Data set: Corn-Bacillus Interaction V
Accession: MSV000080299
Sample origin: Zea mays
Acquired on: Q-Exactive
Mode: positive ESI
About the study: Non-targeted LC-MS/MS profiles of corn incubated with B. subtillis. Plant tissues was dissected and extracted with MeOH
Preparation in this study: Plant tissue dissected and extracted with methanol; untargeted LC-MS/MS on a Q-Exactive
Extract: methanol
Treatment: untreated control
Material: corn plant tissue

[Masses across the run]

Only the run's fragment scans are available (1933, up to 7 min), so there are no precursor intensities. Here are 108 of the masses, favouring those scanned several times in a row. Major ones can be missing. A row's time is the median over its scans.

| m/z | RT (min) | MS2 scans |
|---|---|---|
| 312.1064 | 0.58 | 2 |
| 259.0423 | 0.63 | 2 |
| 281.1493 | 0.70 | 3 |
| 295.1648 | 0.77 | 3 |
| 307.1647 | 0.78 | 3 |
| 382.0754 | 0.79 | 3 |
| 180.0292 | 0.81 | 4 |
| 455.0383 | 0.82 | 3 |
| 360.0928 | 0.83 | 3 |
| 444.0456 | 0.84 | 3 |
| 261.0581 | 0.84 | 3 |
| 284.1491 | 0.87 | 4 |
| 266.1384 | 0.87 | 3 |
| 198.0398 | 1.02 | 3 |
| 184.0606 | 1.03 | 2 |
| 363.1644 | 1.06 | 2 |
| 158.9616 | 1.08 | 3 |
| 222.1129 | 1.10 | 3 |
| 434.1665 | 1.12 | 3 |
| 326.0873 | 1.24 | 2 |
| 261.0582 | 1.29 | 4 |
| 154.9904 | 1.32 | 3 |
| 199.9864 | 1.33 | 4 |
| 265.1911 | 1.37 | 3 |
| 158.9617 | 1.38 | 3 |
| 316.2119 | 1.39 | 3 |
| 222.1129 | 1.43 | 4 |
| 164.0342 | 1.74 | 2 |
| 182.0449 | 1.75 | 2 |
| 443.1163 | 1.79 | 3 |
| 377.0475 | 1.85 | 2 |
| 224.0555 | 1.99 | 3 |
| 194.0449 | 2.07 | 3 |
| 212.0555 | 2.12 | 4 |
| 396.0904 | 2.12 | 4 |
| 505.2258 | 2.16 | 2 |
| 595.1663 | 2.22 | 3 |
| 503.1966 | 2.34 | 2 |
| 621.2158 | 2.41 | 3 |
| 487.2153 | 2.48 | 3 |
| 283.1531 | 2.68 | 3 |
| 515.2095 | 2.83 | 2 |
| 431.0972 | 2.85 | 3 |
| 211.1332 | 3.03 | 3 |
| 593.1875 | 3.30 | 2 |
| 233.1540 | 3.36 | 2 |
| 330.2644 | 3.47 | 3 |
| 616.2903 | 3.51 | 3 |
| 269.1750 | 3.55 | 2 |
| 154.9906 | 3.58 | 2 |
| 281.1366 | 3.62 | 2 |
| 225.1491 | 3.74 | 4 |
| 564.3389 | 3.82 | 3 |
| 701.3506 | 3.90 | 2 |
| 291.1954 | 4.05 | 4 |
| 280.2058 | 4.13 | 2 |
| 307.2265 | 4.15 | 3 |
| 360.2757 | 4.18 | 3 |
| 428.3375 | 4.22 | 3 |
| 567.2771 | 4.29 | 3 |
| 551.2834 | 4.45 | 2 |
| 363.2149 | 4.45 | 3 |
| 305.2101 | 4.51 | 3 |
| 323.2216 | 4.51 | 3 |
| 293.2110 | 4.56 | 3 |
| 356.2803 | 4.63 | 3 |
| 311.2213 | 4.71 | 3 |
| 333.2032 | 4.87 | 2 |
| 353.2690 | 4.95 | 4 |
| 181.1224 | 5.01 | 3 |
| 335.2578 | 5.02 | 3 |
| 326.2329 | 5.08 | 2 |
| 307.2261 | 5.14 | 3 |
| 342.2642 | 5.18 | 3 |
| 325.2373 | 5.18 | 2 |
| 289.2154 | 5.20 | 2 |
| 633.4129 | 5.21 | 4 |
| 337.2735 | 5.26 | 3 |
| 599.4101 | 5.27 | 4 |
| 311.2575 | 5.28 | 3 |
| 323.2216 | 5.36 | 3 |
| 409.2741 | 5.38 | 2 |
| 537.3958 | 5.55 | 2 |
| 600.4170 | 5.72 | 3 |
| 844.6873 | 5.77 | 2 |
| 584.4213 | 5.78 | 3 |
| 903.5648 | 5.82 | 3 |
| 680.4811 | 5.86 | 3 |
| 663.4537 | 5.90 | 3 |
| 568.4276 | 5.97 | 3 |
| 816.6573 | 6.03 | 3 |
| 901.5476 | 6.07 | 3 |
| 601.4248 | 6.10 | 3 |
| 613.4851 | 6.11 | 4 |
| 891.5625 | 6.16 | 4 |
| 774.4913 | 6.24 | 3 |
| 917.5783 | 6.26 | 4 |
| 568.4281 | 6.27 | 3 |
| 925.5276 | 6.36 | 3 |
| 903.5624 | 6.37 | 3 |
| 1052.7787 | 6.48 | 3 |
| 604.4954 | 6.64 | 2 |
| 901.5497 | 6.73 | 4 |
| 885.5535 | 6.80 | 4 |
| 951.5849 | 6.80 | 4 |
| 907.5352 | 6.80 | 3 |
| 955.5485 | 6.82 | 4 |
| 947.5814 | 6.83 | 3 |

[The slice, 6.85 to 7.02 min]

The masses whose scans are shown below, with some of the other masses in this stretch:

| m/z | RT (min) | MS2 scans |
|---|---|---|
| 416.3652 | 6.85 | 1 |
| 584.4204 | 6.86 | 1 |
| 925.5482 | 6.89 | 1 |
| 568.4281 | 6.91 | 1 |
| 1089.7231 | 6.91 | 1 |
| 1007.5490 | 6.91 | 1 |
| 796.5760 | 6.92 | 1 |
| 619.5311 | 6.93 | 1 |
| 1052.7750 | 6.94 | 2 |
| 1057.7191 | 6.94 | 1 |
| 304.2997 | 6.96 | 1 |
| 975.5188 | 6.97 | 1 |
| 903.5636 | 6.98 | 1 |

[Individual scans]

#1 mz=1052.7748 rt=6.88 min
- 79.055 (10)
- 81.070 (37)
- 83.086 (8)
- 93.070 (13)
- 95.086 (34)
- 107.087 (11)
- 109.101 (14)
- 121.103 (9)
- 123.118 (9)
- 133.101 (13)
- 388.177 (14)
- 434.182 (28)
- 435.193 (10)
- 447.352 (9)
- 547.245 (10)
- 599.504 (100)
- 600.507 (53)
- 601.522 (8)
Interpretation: Fragments with one fitting formula: 133.101 C10H13+, 109.101 C8H13+, 95.086 C7H11+, 93.070 C7H9+, 83.086 C6H11+, 81.070 C6H9+.

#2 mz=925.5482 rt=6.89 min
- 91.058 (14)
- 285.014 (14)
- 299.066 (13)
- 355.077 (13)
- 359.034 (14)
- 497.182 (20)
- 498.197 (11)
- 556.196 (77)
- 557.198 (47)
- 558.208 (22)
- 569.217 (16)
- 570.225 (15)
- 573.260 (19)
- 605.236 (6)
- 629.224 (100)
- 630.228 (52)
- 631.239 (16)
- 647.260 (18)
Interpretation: Best ion formula, uncertain: C55H74N4NaO7+. This ion alone may not settle the call. Confidence 0.69.
Peak assignments:
631.239 C36H36N2NaO7+
629.224 C36H34N2NaO7+
605.236 C33H34N4NaO6+
569.217 C33H30N4NaO4+
558.208 C28H31N4NaO7+•
498.197 C36H24N3+
299.066 C15H11N2O5+

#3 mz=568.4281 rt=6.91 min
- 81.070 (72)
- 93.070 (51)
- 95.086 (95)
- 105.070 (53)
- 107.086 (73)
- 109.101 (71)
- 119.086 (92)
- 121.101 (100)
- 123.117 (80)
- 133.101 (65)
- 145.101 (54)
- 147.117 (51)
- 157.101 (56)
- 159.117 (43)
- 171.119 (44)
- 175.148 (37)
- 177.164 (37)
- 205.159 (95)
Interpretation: Fragments with one fitting formula: 159.117 C12H15+, 157.101 C12H13+, 147.117 C11H15+, 145.101 C11H13+, 133.101 C10H13+, 123.117 C9H15+, 119.086 C9H11+, 109.101 C8H13+, 107.086 C8H11+, 105.070 C8H9+, 95.086 C7H11+, 93.070 C7H9+, 81.070 C6H9+. Ranked ion formulas (unconfirmed): C36H59NO2P+ 0.14.

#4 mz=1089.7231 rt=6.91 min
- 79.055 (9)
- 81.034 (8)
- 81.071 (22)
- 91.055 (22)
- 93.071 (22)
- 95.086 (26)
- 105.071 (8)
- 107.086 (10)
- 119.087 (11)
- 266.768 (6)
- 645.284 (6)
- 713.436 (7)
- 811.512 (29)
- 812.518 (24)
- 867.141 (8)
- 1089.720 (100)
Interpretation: Fragments with one fitting formula: 107.086 C8H11+, 95.086 C7H11+, 93.071 C7H9+, 81.034 C5H5O+, 79.055 C6H7+.

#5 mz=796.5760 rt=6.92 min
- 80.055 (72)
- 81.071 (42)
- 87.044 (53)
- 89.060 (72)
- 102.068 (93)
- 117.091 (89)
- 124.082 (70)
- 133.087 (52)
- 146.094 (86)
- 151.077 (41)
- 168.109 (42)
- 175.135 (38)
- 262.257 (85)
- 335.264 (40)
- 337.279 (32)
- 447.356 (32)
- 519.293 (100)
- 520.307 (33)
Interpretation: Fragments with one fitting formula: 133.087 C6H13O3+, 117.091 C6H13O2+, 89.060 C4H9O2+, 87.044 C4H7O2+.

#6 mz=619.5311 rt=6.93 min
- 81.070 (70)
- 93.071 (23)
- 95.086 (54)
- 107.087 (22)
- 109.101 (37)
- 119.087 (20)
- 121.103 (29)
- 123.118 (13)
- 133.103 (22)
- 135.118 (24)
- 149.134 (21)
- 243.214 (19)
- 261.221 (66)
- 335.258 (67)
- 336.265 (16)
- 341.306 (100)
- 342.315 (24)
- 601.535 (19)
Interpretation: C39H71O5+; most likely C39H70O5 as [M+H]+. No structure assigned. Confidence 0.97. Class: Glycerolipids.
Peak assignments:
341.306 C21H41O3+
336.265 C21H36O3+•
335.258 C21H35O3+
261.221 C18H29O+
123.118 C9H15+
109.101 C8H13+
95.086 C7H11+
93.071 C7H9+
81.070 C6H9+

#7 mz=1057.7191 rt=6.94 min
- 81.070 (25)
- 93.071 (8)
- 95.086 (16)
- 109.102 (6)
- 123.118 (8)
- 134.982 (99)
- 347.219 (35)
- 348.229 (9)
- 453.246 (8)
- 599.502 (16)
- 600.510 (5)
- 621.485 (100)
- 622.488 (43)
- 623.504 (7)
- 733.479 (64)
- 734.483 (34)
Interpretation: Fragments with one fitting formula: 109.102 C8H13+, 95.086 C7H11+, 81.070 C6H9+.

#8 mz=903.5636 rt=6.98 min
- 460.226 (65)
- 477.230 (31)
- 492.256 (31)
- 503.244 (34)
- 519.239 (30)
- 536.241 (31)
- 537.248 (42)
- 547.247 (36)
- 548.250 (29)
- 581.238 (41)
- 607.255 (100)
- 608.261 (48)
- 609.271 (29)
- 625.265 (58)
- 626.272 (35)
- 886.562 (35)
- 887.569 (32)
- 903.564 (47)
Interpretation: C55H75N4O7+; most likely C55H74N4O7 as [M+H]+. No structure assigned. Confidence 0.71. Class: Tetrapyrroles and derivatives. A better scan would help confirm this.
Possible structures for C55H74N4O7 [M+H]+ (probability):
C=Cc1c(C)c2cc3nc(c4c5nc(cc6[nH]c(cc1[nH]2)c(C)c6CC)C(C)=C5C(=O)OC4(O)C(=O)OC)C(CCC(=O)OCC=C(C)CCCC(C)CCCC(C)CCCC(C)C)C3C 0.09
CCC1=C(C)C2=NC1=CC1=C(C)C3=C(O)C(O)(C(=O)OC)C(=C4NC(=CC5=NC(=C2)C(C(C)=O)=C5C)C(C)C4CCC(=O)OCC=C(C)CCCC(C)CCCC(C)CCCC(C)C)C3=N1 0.05
something else 0.86
Peak assignments:
903.564 C55H75N4O7+ (precursor)
886.562 C55H74N4O6+•
626.272 C35H38N4O7+•
625.265 C35H37N4O7+
609.271 C35H37N4O6+
607.255 C35H35N4O6+
581.238 C33H33N4O6+
548.250 C31H36N2O7+•
536.241 C29H34N3O7+
460.226 C32H30NO2+

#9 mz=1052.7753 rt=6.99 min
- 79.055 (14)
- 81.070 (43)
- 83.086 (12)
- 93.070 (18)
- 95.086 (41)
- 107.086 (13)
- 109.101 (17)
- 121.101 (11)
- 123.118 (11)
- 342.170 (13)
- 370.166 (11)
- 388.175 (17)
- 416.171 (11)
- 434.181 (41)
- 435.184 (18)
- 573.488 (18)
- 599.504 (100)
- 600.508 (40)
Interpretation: Fragments with one fitting formula: 109.101 C8H13+, 107.086 C8H11+, 95.086 C7H11+, 93.070 C7H9+, 83.086 C6H11+, 81.070 C6H9+, 79.055 C6H7+.

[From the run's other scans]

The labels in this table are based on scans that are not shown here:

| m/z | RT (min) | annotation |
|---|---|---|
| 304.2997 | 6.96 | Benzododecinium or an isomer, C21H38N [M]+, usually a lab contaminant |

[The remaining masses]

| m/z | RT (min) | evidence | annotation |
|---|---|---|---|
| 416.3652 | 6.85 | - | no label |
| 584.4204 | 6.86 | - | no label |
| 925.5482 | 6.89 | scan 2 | tentatively C55H74N4NaO7+ |
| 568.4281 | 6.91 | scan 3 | no label |
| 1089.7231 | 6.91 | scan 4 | no label |
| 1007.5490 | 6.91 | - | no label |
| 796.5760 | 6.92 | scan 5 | no label |
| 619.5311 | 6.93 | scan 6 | probably C39H70O5 [M+H]+ |
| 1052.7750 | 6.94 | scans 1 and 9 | no label |
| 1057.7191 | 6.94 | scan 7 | no label |
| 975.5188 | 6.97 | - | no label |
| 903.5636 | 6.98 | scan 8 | probably C55H74N4O7 [M+H]+ |